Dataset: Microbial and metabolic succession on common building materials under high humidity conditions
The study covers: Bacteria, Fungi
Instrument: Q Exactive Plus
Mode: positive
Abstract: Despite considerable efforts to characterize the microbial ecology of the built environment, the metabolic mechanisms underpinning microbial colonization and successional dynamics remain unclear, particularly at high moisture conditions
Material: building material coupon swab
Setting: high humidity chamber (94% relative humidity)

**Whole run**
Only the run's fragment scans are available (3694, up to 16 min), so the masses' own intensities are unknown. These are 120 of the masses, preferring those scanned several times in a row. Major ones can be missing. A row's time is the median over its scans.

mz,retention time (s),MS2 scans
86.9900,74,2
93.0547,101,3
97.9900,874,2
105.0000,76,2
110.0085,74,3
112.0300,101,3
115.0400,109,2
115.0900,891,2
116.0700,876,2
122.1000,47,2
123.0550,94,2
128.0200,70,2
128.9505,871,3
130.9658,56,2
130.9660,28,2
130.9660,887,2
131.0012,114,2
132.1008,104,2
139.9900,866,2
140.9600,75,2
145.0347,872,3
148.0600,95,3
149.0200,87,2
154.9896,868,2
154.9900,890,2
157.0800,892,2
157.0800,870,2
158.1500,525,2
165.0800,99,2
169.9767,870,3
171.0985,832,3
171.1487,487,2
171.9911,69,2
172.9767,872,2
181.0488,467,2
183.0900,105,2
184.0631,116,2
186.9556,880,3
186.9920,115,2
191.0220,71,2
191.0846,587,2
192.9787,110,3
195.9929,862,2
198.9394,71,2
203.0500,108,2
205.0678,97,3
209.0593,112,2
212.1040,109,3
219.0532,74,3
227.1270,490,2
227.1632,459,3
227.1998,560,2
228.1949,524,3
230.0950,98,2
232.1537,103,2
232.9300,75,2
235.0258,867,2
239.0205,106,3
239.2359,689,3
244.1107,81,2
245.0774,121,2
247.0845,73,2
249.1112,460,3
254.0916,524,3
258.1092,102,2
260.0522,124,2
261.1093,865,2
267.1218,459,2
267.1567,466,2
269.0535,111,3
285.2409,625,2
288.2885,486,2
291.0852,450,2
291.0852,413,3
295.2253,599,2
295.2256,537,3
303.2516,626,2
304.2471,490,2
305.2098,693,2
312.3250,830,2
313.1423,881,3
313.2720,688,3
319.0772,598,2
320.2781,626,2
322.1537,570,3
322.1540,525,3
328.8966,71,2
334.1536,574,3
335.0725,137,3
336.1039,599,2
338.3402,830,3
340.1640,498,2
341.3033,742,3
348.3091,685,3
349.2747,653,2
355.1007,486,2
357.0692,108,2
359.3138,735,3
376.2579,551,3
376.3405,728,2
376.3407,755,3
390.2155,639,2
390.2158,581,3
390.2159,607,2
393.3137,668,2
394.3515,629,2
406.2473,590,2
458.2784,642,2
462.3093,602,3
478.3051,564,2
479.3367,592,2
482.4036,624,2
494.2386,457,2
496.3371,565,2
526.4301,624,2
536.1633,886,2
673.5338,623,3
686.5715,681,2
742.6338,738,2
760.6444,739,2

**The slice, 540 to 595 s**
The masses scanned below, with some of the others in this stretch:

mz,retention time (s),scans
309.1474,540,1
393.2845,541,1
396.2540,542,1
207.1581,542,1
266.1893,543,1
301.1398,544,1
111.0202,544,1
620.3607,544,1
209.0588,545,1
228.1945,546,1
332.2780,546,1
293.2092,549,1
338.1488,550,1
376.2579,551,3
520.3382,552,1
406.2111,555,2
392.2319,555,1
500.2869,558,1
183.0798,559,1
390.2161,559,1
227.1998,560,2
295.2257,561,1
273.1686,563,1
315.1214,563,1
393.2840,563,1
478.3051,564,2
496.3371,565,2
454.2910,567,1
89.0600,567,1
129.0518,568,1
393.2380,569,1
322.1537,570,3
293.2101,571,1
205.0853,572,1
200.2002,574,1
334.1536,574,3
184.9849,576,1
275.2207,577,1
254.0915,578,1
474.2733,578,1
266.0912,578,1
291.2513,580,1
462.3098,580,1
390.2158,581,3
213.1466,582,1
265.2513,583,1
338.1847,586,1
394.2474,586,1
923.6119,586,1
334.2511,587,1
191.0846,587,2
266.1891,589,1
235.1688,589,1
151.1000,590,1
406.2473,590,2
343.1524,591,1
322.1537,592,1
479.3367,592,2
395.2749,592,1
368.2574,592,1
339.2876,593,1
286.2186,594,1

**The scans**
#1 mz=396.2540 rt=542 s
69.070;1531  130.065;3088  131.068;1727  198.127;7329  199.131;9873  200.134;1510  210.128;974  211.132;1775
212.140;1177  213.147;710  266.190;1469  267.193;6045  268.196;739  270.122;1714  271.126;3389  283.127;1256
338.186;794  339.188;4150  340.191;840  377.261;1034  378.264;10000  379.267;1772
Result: Low-mass fragments fit 130.065 C9H8N+, 69.070 C5H9+. Commonly read as 130.065 (indole methylene), though other structures fit.

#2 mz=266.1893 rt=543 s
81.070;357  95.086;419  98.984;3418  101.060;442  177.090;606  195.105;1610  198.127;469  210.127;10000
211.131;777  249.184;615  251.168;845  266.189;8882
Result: Likely formula C19H23N ([M+H]+, ion C19H24N+).
Fragment ions:
  95.086: C7H11+
  195.105: C14H13N+•
  198.127: C14H16N+ (loss of C5H8)
  210.127: C15H16N+ (loss of C4H8)
  266.189: C19H24N+ (precursor)

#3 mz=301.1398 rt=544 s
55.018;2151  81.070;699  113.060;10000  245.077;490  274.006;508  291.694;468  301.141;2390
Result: Likely formula C16H22O4 ([M+Na]+, ion C16H22NaO4+). This scan alone may not settle the call.
Fragment ions:
  55.018: C3H3O+
  81.070: C6H9+
  113.060: C6H9O2+
  245.077: C12H14NaO4+ (loss of C4H8)
  301.141: C16H22NaO4+ (precursor)

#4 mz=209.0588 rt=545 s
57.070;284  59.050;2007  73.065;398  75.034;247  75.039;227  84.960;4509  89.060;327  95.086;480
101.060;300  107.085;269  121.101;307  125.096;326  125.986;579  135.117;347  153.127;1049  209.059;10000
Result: Low-mass fragments fit 95.086 C7H11+, 89.060 C4H9O2+, 59.050 C3H7O+, 57.070 C4H9+.

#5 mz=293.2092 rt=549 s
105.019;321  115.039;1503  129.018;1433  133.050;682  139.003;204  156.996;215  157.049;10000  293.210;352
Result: Composition C18H29O3+; not identified further. This scan alone may not settle the call. Some main peaks are unassigned, so the spectrum may be mixed.

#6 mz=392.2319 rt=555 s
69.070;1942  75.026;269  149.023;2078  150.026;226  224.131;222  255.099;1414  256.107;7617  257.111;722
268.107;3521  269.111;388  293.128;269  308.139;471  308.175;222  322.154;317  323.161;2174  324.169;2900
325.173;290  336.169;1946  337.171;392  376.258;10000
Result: Likely formula C24H29N3O2 ([M+H]+, ion C24H30N3O2+). Class: Carboxylic acids and derivatives.
Structure candidates for C24H29N3O2 [M+H]+, most likely first:
  isoechinulin A, C=CC(C)(C)c1[nH]c2ccc(CC=C(C)C)cc2c1C=C1NC(=O)C(C)NC1=O (10%)
  Neoechinulin D, C=CC(C)(C)c1[nH]c2cc(CC=C(C)C)ccc2c1C=C1N=C(O)C(C)N=C1O (4%)
  none of these (86%)
Fragment ions:
  69.070: C5H9+
  255.099: C14H13N3O2+•
  256.107: C14H14N3O2+
  268.107: C15H14N3O2+
  308.139: C18H18N3O2+ (loss of C6H12)
  323.161: C19H21N3O2+•
  324.169: C19H22N3O2+ (loss of C5H8)
  336.169: C20H22N3O2+ (loss of C4H8)

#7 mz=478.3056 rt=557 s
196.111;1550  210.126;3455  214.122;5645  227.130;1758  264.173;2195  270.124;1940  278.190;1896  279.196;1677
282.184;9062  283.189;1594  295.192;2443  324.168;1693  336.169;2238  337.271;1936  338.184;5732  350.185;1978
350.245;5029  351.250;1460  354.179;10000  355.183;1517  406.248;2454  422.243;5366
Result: Tentatively 29-hydroxyechinulin, C=CC(C)(C)c1[nH]c2c(CC=C(C)CO)cc(CC=C(C)C)cc2c1CC1NC(=O)C(C)NC1=O or a related isomer (C29H39N3O3, [M+H]+).
Fragment ions:
  196.111: C14H14N+
  210.126: C15H16N+
  214.122: C14H16NO+
  227.130: C15H17NO+•
  264.173: C19H22N+
  270.124: C15H16N3O2+
  278.190: C20H24N+
  279.196: C17H27O3+
  282.184: C19H24NO+
  295.192: C20H25NO+•
  324.168: C19H22N3O2+
  336.169: C20H22N3O2+
  338.184: C20H24N3O2+
  350.185: C21H24N3O2+
  354.179: C20H24N3O3+
  406.248: C25H32N3O2+ (loss of C4H8O)
  422.243: C25H32N3O3+ (loss of C4H8)

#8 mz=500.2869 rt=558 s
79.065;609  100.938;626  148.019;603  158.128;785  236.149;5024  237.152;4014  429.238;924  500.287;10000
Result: Likely formula C29H39N3O3 ([M+Na]+, ion C29H39N3NaO3+). This ion alone may not settle the call.
Fragment ions:
  158.128: C7H16N3O+
  237.152: C17H19N+•
  429.238: C27H34NaO3+ (loss of C2H5N3)
  500.287: C29H39N3NaO3+ (precursor)

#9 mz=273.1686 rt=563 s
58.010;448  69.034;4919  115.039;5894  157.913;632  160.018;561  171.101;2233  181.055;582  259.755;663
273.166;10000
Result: Low-mass fragments fit 115.039 C5H7O3+, 69.034 C4H5O+. Candidate ion formulas, none certain: C14H25O5+, score 0.49.

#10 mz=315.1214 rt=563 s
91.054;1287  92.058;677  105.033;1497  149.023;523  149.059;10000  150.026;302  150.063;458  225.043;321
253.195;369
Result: [M+H]+ of C18H18O5, probably Diethylene glycol dibenzoate, O=C(OCCOCCOC(=O)c1ccccc1)c1ccccc1.
Structure candidates for C18H18O5 [M+H]+, most likely first:
  Diethylene glycol dibenzoate, O=C(OCCOCCOC(=O)c1ccccc1)c1ccccc1 (82%)
  none of these (18%)
Fragment ions:
  91.054: C7H7+
  105.033: C7H5O+ benzoyl
  149.023: C8H5O3+
  149.059: C9H9O2+ (piece *CCOC(=O)c1ccccc1)

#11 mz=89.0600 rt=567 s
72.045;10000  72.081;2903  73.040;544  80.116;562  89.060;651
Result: Tentative composition C4H9O2+. This scan alone may not settle the call. Some main peaks are unassigned, so the spectrum may be mixed.

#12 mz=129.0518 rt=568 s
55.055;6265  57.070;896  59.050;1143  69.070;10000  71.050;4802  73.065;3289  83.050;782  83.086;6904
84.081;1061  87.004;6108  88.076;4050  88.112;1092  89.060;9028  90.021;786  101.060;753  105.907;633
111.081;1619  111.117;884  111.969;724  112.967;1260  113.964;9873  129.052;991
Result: Mass differences fit C3H6 to 87.004. Low-mass fragments fit 89.060 C4H9O2+, 73.065 C4H9O+, 59.050 C3H7O+, 57.070 C4H9+. Commonly read as 89.060 (polyethylene glycol unit), though other structures fit.

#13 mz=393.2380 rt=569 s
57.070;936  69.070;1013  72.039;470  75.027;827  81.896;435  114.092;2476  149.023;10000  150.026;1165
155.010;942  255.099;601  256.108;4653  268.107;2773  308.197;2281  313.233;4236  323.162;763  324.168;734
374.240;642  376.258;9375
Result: Low-mass fragments fit 69.070 C5H9+, 57.070 C4H9+.

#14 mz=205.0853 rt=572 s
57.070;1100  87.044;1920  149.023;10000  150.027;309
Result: [M+H-H2O]+ of C12H14O4; best candidate, uncertain: Monobutyl phthalate, CCCCOC(=O)c1ccccc1C(=O)O.
Structure candidates for C12H14O4 [M+H-H2O]+, most likely first:
  Monobutyl phthalate, CCCCOC(=O)c1ccccc1C(=O)O (66%)
  none of these (34%)
Fragment ions:
  57.070: C4H9+
  87.044: C4H7O2+
  149.023: C8H5O3+ (loss of C4H8)

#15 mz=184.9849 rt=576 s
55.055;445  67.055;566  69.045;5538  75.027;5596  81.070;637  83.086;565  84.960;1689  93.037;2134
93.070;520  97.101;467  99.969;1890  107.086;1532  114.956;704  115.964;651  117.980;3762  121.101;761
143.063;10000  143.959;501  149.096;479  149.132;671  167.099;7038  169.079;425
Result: Unassigned.

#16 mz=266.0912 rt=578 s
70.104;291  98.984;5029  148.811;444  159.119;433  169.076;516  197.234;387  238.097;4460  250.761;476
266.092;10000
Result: Composition C15H12N3O2+; not identified further. This scan alone may not settle the call.

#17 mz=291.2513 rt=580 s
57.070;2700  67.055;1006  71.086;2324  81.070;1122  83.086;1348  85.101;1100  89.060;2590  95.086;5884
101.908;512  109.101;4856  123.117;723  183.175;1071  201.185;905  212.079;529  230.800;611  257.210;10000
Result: Likely formula C16H34O4 ([M+H]+, ion C16H35O4+).
Structure candidates for C16H34O4 [M+H]+, most likely first:
  2-[2-(2-decoxyethoxy)ethoxy]ethanol, CCCCCCCCCCOCCOCCOCCO (24%)
  Luperox 101, CC(C)(C)OOC(C)(C)CCC(C)(C)OOC(C)(C)C (8%)
  none of these (68%)
Fragment ions:
  57.070: C4H9+
  67.055: C5H7+
  71.086: C5H11+
  81.070: C6H9+
  83.086: C6H11+
  85.101: C6H13+
  95.086: C7H11+
  109.101: C8H13+
  123.117: C9H15+
  201.185: C12H25O2+ (loss of C4H10O2)
  257.210: C15H29O3+

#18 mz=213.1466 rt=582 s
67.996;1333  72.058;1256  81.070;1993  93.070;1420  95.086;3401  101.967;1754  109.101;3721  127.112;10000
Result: Likely formula C12H20O3 ([M+H]+, ion C12H21O3+).
Fragment ions:
  81.070: C6H9+
  93.070: C7H9+
  95.086: C7H11+
  109.101: C8H13+
  127.112: C8H15O+ (loss of C4H6O2)

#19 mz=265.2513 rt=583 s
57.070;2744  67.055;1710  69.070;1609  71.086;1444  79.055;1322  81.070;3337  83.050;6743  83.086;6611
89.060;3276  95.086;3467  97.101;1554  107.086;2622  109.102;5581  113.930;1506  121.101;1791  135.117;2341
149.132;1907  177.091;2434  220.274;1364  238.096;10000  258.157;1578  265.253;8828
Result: Composition C18H33O+; not identified further.
Fragment ions:
  57.070: C4H9+
  67.055: C5H7+
  69.070: C5H9+
  71.086: C5H11+
  79.055: C6H7+
  81.070: C6H9+
  83.050: C5H7O+
  83.086: C6H11+
  95.086: C7H11+
  97.101: C7H13+
  107.086: C8H11+
  109.102: C8H13+
  121.101: C9H13+
  135.117: C10H15+
  149.132: C11H17+
  265.253: C18H33O+ (precursor)

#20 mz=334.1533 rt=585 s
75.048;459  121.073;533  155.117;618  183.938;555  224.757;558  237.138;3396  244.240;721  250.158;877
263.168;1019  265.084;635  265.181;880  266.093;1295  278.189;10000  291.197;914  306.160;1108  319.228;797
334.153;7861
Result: Probably not a sample metabolite as such: calcium adduct ion, CaC14H27N2O3Na+.

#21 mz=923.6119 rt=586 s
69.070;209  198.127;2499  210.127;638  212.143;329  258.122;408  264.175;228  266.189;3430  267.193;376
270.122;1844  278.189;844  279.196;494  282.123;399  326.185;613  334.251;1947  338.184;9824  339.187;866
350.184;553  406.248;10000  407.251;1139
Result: Tentative composition C58H79N6O4+.
Fragment ions:
  198.127: C14H16N+
  210.127: C15H16N+
  258.122: C14H16N3O2+
  266.189: C19H24N+
  270.122: C15H16N3O2+
  278.189: C20H24N+
  279.196: C17H27O3+
  406.248: C25H32N3O2+

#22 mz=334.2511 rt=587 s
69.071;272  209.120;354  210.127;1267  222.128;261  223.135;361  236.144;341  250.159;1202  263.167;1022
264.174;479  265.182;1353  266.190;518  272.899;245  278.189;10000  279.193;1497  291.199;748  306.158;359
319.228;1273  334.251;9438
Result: Likely formula C24H31N ([M+H]+, ion C24H32N+).
Fragment ions:
  210.127: C15H16N+
  250.159: C18H20N+ (loss of C6H12)
  263.167: C19H21N+•
  264.174: C19H22N+ (loss of C5H10)
  265.182: C19H23N+•
  266.190: C19H24N+ (loss of C5H8)
  278.189: C20H24N+ (loss of C4H8)
  319.228: C23H29N+•
  334.251: C24H32N+ (precursor)

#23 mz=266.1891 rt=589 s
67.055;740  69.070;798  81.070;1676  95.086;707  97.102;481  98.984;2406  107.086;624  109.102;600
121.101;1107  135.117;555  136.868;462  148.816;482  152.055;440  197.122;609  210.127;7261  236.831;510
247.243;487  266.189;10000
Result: Likely formula C19H23N ([M+H]+, ion C19H24N+).
Fragment ions:
  67.055: C5H7+
  69.070: C5H9+
  81.070: C6H9+
  95.086: C7H11+
  97.102: C7H13+
  107.086: C8H11+
  109.102: C8H13+
  121.101: C9H13+
  135.117: C10H15+
  210.127: C15H16N+ (loss of C4H8)
  266.189: C19H24N+ (precursor)

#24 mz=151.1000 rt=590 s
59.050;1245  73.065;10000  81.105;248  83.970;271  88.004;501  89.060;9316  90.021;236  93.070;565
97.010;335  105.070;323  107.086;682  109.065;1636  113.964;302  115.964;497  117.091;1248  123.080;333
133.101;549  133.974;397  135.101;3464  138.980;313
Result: Low-mass fragments fit 107.086 C8H11+, 93.070 C7H9+.

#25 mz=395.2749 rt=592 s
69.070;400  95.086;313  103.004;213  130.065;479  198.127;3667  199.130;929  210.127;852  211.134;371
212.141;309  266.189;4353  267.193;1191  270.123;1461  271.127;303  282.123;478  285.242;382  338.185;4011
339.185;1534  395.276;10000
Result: Composition C21H40NaO5+; not identified further. This ion alone may not settle the call.

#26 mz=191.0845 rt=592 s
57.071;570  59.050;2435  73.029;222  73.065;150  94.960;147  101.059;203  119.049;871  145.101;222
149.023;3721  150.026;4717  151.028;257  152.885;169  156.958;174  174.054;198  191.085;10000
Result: Low-mass fragments fit 59.050 C3H7O+, 57.071 C4H9+.

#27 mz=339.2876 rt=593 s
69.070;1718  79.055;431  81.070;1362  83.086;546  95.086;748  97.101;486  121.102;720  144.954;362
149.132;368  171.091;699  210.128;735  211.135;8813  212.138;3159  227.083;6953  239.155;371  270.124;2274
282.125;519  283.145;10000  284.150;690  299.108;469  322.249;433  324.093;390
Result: Composition C21H39O3+; not identified further. This scan alone may not settle the call. Some main peaks are unassigned, so the spectrum may be mixed.

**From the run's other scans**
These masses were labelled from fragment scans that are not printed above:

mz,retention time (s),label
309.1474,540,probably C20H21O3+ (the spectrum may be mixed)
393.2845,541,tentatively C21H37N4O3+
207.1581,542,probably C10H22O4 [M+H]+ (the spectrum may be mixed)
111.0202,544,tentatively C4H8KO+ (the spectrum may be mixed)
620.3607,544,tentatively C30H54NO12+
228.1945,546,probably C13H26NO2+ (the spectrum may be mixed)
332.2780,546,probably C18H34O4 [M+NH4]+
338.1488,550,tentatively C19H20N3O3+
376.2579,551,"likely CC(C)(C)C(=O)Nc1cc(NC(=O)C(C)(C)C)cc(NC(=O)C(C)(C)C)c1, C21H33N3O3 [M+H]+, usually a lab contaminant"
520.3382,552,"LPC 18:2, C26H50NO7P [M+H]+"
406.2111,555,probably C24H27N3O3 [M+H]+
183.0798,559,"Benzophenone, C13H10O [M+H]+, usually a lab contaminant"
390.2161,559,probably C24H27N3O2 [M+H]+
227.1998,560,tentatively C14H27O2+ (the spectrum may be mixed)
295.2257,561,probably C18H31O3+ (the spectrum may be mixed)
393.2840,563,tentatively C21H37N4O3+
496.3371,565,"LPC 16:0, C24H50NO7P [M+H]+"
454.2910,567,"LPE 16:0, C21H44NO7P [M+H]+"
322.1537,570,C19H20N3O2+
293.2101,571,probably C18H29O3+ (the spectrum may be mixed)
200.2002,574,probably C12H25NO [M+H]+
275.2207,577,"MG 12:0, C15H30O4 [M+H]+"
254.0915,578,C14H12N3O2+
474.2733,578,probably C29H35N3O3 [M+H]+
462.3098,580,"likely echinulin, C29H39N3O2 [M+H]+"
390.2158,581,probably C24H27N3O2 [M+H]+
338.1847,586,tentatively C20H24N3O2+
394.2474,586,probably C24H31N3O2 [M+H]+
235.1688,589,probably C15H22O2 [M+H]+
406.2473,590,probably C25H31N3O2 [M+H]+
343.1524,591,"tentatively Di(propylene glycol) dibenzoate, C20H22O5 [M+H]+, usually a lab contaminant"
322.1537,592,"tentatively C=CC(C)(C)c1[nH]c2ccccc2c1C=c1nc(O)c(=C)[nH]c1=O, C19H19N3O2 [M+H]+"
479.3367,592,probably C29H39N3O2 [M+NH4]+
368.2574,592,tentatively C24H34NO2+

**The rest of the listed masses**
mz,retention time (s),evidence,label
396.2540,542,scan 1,not assigned
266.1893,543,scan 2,probably C19H23N [M+H]+
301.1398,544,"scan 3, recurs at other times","probably C16H22O4 [M+Na]+ (perhaps background, or a peak's tail)"
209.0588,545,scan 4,not assigned
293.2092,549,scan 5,probably C18H29O3+ (the spectrum may be mixed)
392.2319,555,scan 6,probably C24H29N3O2 [M+H]+
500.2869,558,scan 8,probably C29H39N3O3 [M+Na]+
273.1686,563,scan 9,not assigned
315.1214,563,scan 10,"likely Diethylene glycol dibenzoate, C18H18O5 [M+H]+, usually a lab contaminant"
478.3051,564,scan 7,"tentatively 29-hydroxyechinulin or an isomer, C29H39N3O3 [M+H]+"
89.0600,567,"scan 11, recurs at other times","tentatively C4H9O2+ (the spectrum may be mixed) (perhaps background, or a peak's tail)"
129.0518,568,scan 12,not assigned
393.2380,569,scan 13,not assigned
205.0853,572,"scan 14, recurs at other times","tentatively Monobutyl phthalate, C12H14O4 [M+H-H2O]+, usually a lab contaminant (perhaps background, or a peak's tail)"
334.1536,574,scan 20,probably a calcium adduct ion
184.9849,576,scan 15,not assigned
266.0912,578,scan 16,probably C15H12N3O2+
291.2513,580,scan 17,probably C16H34O4 [M+H]+
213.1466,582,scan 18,probably C12H20O3 [M+H]+
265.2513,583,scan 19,C18H33O+
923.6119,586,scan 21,tentatively C58H79N6O4+
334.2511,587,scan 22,probably C24H31N [M+H]+
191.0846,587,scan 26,not assigned
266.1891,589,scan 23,probably C19H23N [M+H]+
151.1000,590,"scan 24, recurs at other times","not assigned (perhaps background, or a peak's tail)"
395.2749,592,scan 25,probably C21H40NaO5+
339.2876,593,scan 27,probably C21H39O3+ (the spectrum may be mixed)
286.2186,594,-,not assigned